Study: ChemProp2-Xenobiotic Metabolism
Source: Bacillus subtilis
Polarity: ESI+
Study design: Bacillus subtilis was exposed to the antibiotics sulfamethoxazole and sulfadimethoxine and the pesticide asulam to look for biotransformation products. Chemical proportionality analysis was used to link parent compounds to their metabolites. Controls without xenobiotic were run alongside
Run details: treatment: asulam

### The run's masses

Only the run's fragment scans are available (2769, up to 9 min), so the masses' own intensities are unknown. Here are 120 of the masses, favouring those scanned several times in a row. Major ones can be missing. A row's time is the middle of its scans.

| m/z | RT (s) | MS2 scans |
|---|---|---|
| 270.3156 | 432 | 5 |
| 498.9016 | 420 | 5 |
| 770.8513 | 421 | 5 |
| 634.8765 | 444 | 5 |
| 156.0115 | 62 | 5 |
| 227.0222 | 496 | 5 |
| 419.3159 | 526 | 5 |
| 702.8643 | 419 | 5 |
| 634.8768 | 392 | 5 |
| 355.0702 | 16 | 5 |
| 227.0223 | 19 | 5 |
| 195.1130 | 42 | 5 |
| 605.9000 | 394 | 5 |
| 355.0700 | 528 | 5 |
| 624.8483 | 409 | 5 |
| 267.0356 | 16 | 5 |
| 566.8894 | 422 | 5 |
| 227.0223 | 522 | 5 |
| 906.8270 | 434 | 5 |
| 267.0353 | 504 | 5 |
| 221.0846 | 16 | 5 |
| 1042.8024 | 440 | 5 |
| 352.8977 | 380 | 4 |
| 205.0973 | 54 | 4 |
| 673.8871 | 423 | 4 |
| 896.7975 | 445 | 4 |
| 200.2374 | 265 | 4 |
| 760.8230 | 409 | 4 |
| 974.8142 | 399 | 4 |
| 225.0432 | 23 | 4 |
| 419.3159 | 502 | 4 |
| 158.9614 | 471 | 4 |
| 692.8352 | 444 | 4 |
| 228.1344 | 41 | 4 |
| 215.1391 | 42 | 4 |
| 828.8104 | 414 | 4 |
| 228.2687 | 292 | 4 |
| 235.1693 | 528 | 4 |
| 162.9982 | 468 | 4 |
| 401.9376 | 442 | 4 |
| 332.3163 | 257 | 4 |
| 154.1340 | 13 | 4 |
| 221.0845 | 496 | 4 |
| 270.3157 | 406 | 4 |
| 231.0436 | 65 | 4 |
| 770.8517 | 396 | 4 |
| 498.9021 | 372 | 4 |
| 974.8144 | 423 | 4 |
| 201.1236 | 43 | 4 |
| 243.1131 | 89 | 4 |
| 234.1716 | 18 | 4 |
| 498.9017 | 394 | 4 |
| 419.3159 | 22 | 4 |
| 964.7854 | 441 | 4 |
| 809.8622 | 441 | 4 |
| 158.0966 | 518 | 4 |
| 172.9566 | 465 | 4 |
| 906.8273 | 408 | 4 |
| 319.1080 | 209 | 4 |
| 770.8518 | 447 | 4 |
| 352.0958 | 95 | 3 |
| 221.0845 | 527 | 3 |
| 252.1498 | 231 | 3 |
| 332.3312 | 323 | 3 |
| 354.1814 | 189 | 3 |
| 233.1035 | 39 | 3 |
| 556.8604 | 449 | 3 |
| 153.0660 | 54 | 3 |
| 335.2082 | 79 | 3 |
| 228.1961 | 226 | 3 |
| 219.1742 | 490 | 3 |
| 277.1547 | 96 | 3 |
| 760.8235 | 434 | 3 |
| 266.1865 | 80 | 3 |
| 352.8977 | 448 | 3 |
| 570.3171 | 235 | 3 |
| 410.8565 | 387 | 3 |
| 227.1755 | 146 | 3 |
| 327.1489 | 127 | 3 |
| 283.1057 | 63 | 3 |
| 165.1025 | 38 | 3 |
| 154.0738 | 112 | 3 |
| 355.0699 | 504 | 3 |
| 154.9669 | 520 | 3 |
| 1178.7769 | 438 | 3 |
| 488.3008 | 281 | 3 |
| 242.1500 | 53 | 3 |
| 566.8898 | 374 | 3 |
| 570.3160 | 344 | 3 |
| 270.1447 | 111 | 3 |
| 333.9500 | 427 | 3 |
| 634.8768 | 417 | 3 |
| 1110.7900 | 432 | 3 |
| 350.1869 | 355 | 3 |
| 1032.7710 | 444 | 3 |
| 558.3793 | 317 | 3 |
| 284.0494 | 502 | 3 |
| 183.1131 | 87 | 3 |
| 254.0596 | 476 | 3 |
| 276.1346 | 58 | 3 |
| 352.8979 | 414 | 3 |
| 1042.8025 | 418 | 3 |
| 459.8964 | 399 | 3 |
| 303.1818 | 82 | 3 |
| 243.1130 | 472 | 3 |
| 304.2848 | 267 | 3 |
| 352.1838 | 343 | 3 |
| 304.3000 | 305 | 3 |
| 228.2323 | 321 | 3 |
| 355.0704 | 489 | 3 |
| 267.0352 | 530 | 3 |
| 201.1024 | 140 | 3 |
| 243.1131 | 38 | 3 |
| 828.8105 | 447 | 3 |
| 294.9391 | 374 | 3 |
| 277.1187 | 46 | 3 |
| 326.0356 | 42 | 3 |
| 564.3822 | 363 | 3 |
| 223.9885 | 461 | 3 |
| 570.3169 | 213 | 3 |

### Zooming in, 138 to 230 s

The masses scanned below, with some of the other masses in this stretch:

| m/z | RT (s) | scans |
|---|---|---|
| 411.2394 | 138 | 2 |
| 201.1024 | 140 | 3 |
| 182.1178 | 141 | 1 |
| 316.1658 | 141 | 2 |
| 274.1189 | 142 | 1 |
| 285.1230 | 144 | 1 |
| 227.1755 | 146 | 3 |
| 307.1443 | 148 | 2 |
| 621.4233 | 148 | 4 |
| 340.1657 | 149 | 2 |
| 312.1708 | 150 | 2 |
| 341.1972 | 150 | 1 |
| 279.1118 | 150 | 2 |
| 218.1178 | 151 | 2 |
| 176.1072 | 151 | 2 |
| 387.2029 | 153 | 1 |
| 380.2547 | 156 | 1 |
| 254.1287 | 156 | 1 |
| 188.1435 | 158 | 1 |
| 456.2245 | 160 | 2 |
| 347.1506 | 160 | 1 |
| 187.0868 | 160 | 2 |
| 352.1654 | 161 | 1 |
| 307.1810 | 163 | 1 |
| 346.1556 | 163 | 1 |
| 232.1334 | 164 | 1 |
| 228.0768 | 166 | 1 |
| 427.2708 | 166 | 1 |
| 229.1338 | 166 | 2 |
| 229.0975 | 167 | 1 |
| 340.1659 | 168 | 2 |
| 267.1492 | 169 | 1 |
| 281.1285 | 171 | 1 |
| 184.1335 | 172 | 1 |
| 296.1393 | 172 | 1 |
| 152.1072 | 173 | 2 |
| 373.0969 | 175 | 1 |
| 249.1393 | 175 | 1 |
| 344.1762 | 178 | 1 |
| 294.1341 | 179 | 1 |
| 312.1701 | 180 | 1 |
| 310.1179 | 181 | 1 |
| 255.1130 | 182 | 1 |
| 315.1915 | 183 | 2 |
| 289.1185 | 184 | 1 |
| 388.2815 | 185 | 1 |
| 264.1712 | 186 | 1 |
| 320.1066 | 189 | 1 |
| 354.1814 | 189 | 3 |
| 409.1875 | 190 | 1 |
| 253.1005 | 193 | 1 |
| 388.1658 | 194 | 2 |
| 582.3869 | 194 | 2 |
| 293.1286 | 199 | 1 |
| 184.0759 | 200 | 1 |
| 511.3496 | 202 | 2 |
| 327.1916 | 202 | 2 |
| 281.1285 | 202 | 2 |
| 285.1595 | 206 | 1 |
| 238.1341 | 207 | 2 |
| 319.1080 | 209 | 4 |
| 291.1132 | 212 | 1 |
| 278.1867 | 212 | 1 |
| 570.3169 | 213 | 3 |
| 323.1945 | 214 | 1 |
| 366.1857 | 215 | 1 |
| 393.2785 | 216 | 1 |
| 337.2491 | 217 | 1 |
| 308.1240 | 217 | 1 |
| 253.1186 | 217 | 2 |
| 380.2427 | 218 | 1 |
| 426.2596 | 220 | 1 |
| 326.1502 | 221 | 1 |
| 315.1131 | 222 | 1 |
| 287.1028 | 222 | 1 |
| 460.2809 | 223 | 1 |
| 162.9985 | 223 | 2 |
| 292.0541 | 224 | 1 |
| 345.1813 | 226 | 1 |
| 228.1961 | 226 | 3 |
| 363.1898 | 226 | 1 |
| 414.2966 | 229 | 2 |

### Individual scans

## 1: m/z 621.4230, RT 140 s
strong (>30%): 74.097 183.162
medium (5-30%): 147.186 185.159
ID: Low-mass fragments fit 74.097 C4H12N+. Candidate ion formulas, none certain: C33H57N4O7+, score 0.10. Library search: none.

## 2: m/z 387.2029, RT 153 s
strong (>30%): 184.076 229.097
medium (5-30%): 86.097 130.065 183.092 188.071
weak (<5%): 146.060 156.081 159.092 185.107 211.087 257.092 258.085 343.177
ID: Best formula C20H26N4O4 as [M+H]+; not identified further.
Assigned peaks:
86.097 = C5H12N+
130.065 = C9H8N+
146.060 = C9H8NO+
183.092 = C12H11N2+
184.076 = C12H10NO+
188.071 = C11H10NO2+
229.097 = C13H13N2O2+
257.092 = C14H13N2O3+

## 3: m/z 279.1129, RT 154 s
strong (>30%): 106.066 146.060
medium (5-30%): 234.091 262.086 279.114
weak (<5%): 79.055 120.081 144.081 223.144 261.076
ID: Likely formula C17H14N2O2 ([M+H]+, ion C17H15N2O2+). (p = 0.82).
Assigned peaks:
106.066 = C7H8N+
146.060 = C9H8NO+
234.091 = C16H12NO+
262.086 = C17H12NO2+
279.114 = precursor

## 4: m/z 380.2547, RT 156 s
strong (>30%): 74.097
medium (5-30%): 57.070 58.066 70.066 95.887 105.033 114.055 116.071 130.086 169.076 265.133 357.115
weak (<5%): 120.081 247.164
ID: Likely Celiprolol, CCN(CC)C(=O)Nc1ccc(OCC(O)CNC(C)(C)C)c(C(C)=O)c1 (C20H33N3O4, [M+H]+). (p = 0.84).
Assigned peaks:
57.070 = C4H9+
58.066 = C3H8N+
70.066 = C4H8N+
74.097 = C4H12N+
105.033 = C7H5O+ benzoyl
114.055 = C5H8NO2+
116.071 = C5H10NO2+
120.081 = C8H10N+
130.086 = C6H12NO2+
169.076 = C11H9N2+
Ranked candidates for C20H33N3O4 [M+H]+:
Celiprolol, CCN(CC)C(=O)Nc1ccc(OCC(O)CNC(C)(C)C)c(C(C)=O)c1 (0.84)
not listed (0.16)

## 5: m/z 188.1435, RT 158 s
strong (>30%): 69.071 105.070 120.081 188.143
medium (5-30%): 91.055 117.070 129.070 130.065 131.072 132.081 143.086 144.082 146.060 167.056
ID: Ion formula C13H18N+; adduct and structure open. (p = 0.99).
Assigned peaks:
69.071 = C5H9+
91.055 = C7H7+
105.070 = C8H9+
117.070 = C9H9+
120.081 = C8H10N+
129.070 = C10H9+
130.065 = C9H8N+
131.072 = C9H9N+•
132.081 = C9H10N+
143.086 = C11H11+
144.082 = C10H10N+
188.143 = precursor

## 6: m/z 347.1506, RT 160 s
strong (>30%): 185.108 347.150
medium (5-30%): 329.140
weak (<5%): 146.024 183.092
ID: Best ion formula, uncertain: C20H19N4O2+. (p = 0.78).
Assigned peaks:
185.108 = C12H13N2+
329.140 = C20H17N4O+
347.150 = precursor

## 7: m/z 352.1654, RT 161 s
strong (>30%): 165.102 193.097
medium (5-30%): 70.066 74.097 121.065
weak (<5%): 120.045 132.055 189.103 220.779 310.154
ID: Best ion formula, uncertain: C20H22N3O3+. Another ion of the same compound would help confirm this. (p = 0.67).
Assigned peaks:
70.066 = C4H8N+
74.097 = C4H12N+
121.065 = C8H9O+
165.102 = C9H13N2O+
193.097 = C10H13N2O2+

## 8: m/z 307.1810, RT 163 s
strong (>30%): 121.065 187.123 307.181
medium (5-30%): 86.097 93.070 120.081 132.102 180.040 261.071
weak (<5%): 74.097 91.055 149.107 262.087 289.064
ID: Ion formula C20H23N2O+; adduct and structure open. (p = 0.99).
Assigned peaks:
86.097 = C5H12N+
91.055 = C7H7+
93.070 = C7H9+
120.081 = C8H10N+
121.065 = C8H9O+
149.107 = C9H13N2+
187.123 = C12H15N2+
307.181 = precursor

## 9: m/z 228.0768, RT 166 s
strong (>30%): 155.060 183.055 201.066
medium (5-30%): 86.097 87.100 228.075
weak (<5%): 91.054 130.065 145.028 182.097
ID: Likely formula C12H9N3O2 ([M+H]+, ion C12H10N3O2+). (p = 0.90).
Assigned peaks:
91.054 = C7H7+
130.065 = C9H8N+
155.060 = C10H7N2+
183.055 = C11H7N2O+
201.066 = C11H9N2O2+
228.075 = precursor
Ranked candidates for C12H9N3O2 [M+H]+:
3-amino-4-(1H-indol-3-yl)-1H-pyrrole-2,5-dione, NC1=C(c2c[nH]c3ccccc23)C(=O)NC1=O (0.19)
1-oxo-2,9-dihydropyrido[3,4-b]indole-3-carboxamide, NC(=O)c1cc2c([nH]c3ccccc32)c(=O)[nH]1 (0.13)
NC(=O)c1nccc2c1[nH]c1ccc(O)cc12 (in silico) (0.04)
NC(=O)c1nccc2c1[nH]c1c(O)cccc12 (in silico) (0.04)
not listed (0.60)

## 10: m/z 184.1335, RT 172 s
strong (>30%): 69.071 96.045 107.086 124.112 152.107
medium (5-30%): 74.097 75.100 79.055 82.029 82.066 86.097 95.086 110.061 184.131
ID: Likely formula C10H17NO2 ([M+H]+, ion C10H18NO2+). (p = 0.96).
Assigned peaks:
69.071 = C5H9+
74.097 = C4H12N+
79.055 = C6H7+
82.029 = C4H4NO+
82.066 = C5H8N+
86.097 = C5H12N+
95.086 = C7H11+
96.045 = C5H6NO+
107.086 = C8H11+
110.061 = C6H8NO+
124.112 = C8H14N+
152.107 = C9H14NO+
184.131 = precursor

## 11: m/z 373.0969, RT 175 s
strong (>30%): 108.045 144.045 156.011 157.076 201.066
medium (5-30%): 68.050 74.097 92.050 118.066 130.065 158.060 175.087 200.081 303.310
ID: Likely formula C17H16N4O4S ([M+H]+, ion C17H17N4O4S+). (p = 0.98).
Assigned peaks:
68.050 = C4H6N+
92.050 = C6H6N+
108.045 = C6H6NO+
118.066 = C8H8N+
130.065 = C9H8N+
144.045 = C9H6NO+
156.011 = C6H6NO2S+
157.076 = C10H9N2+
158.060 = C10H8NO+
175.087 = C10H11N2O+
200.081 = C11H10N3O+

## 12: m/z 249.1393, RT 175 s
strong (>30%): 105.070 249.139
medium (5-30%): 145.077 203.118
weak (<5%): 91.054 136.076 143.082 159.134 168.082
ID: Best ion formula, uncertain: C17H17N2+. (p = 0.78).
Assigned peaks:
105.070 = C8H9+
145.077 = C9H9N2+
249.139 = precursor

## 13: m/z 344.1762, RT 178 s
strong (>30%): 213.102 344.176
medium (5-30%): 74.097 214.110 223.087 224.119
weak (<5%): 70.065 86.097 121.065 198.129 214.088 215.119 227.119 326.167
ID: Best ion formula, uncertain: C22H22N3O+. (p = 0.51).
Assigned peaks:
70.065 = C4H8N+
74.097 = C4H12N+
86.097 = C5H12N+
121.065 = C8H9O+
198.129 = C14H16N+
213.102 = C13H13N2O+
214.110 = C13H14N2O+•
215.119 = C13H15N2O+
223.087 = C14H11N2O+
224.119 = C14H14N3+
227.119 = C14H15N2O+
326.167 = C22H20N3+
344.176 = precursor

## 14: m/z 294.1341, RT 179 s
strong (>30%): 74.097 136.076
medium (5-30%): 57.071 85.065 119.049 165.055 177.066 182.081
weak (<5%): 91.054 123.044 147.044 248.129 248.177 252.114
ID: Likely formula C15H19NO5 ([M+H]+, ion C15H20NO5+). (p = 0.98).
Assigned peaks:
57.071 = C4H9+
74.097 = C4H12N+
85.065 = C5H9O+
119.049 = C8H7O+
123.044 = C7H7O2+
136.076 = C8H10NO+
165.055 = C9H9O3+
182.081 = C9H12NO3+

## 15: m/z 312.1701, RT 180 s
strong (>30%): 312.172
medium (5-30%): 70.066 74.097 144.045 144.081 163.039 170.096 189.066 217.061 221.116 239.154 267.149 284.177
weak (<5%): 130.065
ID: Ion formula C18H22N3O2+; adduct and structure open. This scan alone may not settle the call. (p = 0.93).
Assigned peaks:
70.066 = C4H8N+
74.097 = C4H12N+
130.065 = C9H8N+
144.045 = C9H6NO+
144.081 = C10H10N+
163.039 = C7H5N3O2+•
170.096 = C12H12N+
189.066 = C10H9N2O2+
221.116 = C11H15N3O2+•
239.154 = C16H19N2+
267.149 = C17H19N2O+
284.177 = C17H22N3O+
312.172 = precursor

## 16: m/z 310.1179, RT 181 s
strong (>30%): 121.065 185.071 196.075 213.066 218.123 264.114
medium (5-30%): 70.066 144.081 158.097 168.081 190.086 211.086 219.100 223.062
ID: Likely formula C17H15N3O3 ([M+H]+, ion C17H16N3O3+). (p = 0.94).
Assigned peaks:
70.066 = C4H8N+
121.065 = C8H9O+
144.081 = C10H10N+
158.097 = C11H12N+
168.081 = C12H10N+
185.071 = C11H9N2O+
190.086 = C11H12NO2+
196.075 = C13H10NO+
211.086 = C13H11N2O+
213.066 = C12H9N2O2+
219.100 = C11H13N3O2+•
264.114 = C16H14N3O+
Ranked candidates for C17H15N3O3 [M+H]+:
O=C(O)C1CCCN1C(=O)c1cc2c(cn1)[nH]c1ccccc12 (0.41)
not listed (0.59)

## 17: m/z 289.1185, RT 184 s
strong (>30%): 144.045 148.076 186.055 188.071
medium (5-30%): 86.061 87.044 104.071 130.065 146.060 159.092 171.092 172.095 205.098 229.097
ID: Likely formula C15H16N2O4 ([M+H]+, ion C15H17N2O4+). (p = 0.98).
Assigned peaks:
86.061 = C4H8NO+
87.044 = C4H7O2+
104.071 = C4H10NO2+
130.065 = C9H8N+
144.045 = C9H6NO+
146.060 = C9H8NO+
148.076 = C9H10NO+
159.092 = C10H11N2+
171.092 = C11H11N2+
186.055 = C11H8NO2+
188.071 = C11H10NO2+
205.098 = C11H13N2O2+
229.097 = C13H13N2O2+

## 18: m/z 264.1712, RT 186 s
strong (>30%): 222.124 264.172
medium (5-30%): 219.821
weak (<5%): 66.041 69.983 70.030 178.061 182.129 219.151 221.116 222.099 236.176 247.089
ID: Ion formula C14H22N3O2+; adduct and structure open. (p = 0.99).
Assigned peaks:
222.124 = C11H16N3O2+
264.172 = precursor

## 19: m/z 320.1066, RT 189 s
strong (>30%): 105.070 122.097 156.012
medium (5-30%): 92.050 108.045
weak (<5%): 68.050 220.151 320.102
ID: Likely formula C15H17N3O3S ([M+H]+, ion C15H18N3O3S+). (p = 1.00). Class: Benzene and substituted derivatives.
Assigned peaks:
68.050 = C4H6N+
92.050 = C6H6N+
105.070 = C8H9+
108.045 = C6H6NO+
122.097 = C8H12N+
156.012 = C6H6NO2S+
Ranked candidates for C15H17N3O3S [M+H]+:
Nc1ccc(S(=O)(=O)NC(=O)NCCc2ccccc2)cc1 (in silico) (0.23)
not listed (0.77)

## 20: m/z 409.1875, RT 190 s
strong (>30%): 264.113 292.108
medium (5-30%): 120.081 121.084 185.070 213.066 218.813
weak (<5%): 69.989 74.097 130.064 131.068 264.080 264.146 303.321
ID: Likely formula C22H24N4O4 ([M+H]+, ion C22H25N4O4+). (p = 0.97). Class: Carboxylic acids and derivatives.
Assigned peaks:
120.081 = C8H10N+
213.066 = C12H9N2O2+
264.113 = C16H14N3O+
292.108 = C17H14N3O2+

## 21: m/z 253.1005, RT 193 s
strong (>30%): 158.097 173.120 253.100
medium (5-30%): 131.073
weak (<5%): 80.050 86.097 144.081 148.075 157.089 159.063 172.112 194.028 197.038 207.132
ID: Likely formula C12H16N2O2S ([M+H]+, ion C12H17N2O2S+). (p = 0.95).
Assigned peaks:
80.050 = C5H6N+
86.097 = C5H12N+
131.073 = C9H9N+•
144.081 = C10H10N+
148.075 = C9H10NO+
158.097 = C11H12N+
172.112 = C12H14N+
173.120 = C12H15N+•
194.028 = C9H8NO2S+
197.038 = C8H9N2O2S+
253.100 = precursor

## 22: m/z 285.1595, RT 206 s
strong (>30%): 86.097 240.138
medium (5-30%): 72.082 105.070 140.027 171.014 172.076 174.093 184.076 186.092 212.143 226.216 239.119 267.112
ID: Best ion formula, uncertain: C17H21N2O2+. (p = 0.70).
Assigned peaks:
72.082 = C4H10N+
86.097 = C5H12N+
105.070 = C8H9+
172.076 = C11H10NO+
174.093 = C11H12NO+
184.076 = C12H10NO+
186.092 = C12H12NO+
212.143 = C15H18N+
239.119 = C15H15N2O+
240.138 = C16H18NO+

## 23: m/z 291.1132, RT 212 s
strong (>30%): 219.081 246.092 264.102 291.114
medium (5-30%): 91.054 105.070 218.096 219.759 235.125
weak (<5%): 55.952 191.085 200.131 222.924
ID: Best ion formula, uncertain: C18H15N2O2+. (p = 0.83).
Assigned peaks:
91.054 = C7H7+
105.070 = C8H9+
218.096 = C16H12N+
219.081 = C16H11O+
246.092 = C17H12NO+
264.102 = C17H14NO2+
291.114 = precursor

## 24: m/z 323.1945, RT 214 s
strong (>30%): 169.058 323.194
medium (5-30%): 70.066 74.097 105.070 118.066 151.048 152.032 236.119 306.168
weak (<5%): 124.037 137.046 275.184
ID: Likely formula C15H28N2O4 ([M+Na]+, ion C15H28N2NaO4+). (p = 0.98).
Assigned peaks:
70.066 = C4H8N+
74.097 = C4H12N+
105.070 = C8H9+
118.066 = C8H8N+
124.037 = C4H7NNaO2+
151.048 = C5H8N2NaO2+
152.032 = C5H7NNaO3+
169.058 = C5H10N2NaO3+
306.168 = C15H25NNaO4+
323.194 = precursor
Ranked candidates for C15H28N2O4 [M+Na]+:
Gln-C10:0, CCCCCCCCCC(=O)NC(CCC(N)=O)C(=O)O (0.07)
not listed (0.93)

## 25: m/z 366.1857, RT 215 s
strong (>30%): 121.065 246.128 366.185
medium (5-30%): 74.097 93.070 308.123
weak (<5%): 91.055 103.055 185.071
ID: Best ion formula, uncertain: C26H24NO+. (p = 0.57).
Assigned peaks:
74.097 = C4H12N+
91.055 = C7H7+
93.070 = C7H9+
121.065 = C8H9O+
246.128 = C18H16N+
366.185 = precursor

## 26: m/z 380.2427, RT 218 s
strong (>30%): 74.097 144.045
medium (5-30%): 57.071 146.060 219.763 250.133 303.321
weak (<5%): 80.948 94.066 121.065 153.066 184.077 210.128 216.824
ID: Best ion formula, uncertain: C21H34NO5+. (p = 0.69).
Assigned peaks:
57.071 = C4H9+
74.097 = C4H12N+
121.065 = C8H9O+
144.045 = C9H6NO+
146.060 = C9H8NO+
184.077 = C12H10NO+

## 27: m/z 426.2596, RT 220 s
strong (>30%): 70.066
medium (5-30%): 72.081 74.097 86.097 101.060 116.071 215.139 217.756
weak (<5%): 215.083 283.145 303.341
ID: Low-mass fragments fit 116.071 C5H10NO2+, 101.060 C5H9O2+, 86.097 C5H12N+, 74.097 C4H12N+. Formula: undetermined. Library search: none.

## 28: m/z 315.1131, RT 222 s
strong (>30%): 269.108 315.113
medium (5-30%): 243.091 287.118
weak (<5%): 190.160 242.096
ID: Likely formula C20H14N2O2 ([M+H]+, ion C20H15N2O2+). (p = 0.90).
Assigned peaks:
269.108 = C19H13N2+
287.118 = C19H15N2O+
315.113 = precursor
Ranked candidates for C20H14N2O2 [M+H]+:
O=C(O)c1cc2c([nH]c3ccccc32)c(C=Cc2ccccc2)n1 (0.49)
C=C(c1ccccc1)c1nc(C(=O)O)cc2c1[nH]c1ccccc12 (0.07)
not listed (0.44)

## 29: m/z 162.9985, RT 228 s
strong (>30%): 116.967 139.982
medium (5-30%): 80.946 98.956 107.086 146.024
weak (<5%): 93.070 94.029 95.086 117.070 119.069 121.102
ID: Reads as inorganic or metal-containing ion. (p = 0.80)

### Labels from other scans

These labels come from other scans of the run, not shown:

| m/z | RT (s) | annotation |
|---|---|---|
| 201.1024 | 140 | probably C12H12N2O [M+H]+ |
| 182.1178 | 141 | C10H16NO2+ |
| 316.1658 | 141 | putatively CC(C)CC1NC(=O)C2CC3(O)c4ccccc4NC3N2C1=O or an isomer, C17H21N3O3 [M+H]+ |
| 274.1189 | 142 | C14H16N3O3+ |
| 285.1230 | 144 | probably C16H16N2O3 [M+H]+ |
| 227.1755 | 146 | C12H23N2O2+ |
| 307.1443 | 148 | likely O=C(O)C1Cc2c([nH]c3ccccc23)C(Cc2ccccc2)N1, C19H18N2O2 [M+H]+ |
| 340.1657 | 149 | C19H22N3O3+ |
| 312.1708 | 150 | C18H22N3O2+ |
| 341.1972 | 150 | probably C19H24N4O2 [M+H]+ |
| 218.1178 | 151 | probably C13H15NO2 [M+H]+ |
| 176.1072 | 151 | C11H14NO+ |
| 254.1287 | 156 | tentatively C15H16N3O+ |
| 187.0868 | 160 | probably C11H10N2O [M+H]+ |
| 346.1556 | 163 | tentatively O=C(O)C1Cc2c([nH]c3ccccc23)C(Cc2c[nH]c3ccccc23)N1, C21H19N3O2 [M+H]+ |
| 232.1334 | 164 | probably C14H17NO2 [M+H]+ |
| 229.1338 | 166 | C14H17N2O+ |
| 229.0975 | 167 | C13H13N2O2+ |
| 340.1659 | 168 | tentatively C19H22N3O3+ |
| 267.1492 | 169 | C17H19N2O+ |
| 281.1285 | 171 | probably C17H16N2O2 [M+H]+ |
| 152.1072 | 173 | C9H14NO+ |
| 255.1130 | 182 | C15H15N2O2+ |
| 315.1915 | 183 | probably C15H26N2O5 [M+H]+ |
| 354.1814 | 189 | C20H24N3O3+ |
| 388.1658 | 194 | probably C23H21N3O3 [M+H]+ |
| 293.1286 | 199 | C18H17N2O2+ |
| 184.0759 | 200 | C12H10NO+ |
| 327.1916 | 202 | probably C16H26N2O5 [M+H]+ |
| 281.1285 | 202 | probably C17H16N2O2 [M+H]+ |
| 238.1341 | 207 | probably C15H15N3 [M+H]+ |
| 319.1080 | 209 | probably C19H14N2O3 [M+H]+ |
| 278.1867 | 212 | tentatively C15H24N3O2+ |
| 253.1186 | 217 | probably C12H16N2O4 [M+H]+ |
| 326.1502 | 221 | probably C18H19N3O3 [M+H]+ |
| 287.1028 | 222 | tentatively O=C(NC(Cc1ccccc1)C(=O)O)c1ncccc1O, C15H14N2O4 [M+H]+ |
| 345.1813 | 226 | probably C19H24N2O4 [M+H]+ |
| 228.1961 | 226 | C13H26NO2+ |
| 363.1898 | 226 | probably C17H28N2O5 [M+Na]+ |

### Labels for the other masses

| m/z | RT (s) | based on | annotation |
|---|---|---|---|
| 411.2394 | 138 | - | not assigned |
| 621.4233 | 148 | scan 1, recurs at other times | not assigned (perhaps background, or a peak's tail) |
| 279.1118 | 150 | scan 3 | probably C17H14N2O2 [M+H]+ |
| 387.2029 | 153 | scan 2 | probably C20H26N4O4 [M+H]+ |
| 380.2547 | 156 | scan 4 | likely Celiprolol, C20H33N3O4 [M+H]+ |
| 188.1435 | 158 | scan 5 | C13H18N+ |
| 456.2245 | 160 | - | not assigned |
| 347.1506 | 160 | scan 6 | tentatively C20H19N4O2+ |
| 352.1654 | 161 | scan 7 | tentatively C20H22N3O3+ |
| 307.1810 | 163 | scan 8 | C20H23N2O+ |
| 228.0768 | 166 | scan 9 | probably C12H9N3O2 [M+H]+ |
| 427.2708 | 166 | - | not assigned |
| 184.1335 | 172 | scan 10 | probably C10H17NO2 [M+H]+ |
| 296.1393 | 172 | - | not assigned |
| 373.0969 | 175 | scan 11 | probably C17H16N4O4S [M+H]+ |
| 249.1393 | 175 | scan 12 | tentatively C17H17N2+ |
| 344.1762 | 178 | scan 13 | tentatively C22H22N3O+ |
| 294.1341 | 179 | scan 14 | probably C15H19NO5 [M+H]+ |
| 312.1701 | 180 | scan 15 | probably C18H22N3O2+ |
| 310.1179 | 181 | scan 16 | probably C17H15N3O3 [M+H]+ |
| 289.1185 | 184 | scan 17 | probably C15H16N2O4 [M+H]+ |
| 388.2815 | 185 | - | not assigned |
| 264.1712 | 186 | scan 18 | C14H22N3O2+ |
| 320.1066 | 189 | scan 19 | probably C15H17N3O3S [M+H]+ |
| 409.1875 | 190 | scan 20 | probably C22H24N4O4 [M+H]+ |
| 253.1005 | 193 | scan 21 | probably C12H16N2O2S [M+H]+ |
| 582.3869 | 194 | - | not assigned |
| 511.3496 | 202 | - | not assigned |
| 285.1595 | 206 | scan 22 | tentatively C17H21N2O2+ |
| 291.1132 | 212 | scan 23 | tentatively C18H15N2O2+ |
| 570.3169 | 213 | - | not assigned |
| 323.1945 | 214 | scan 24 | probably C15H28N2O4 [M+Na]+ |
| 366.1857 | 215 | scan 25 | tentatively C26H24NO+ |
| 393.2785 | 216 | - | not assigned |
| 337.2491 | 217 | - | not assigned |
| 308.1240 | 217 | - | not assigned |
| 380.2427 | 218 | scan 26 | tentatively C21H34NO5+ |
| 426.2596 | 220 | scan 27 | not assigned |
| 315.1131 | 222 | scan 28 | probably C20H14N2O2 [M+H]+ |
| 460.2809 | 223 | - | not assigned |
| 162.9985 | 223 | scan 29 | probably an inorganic or metal-containing ion |
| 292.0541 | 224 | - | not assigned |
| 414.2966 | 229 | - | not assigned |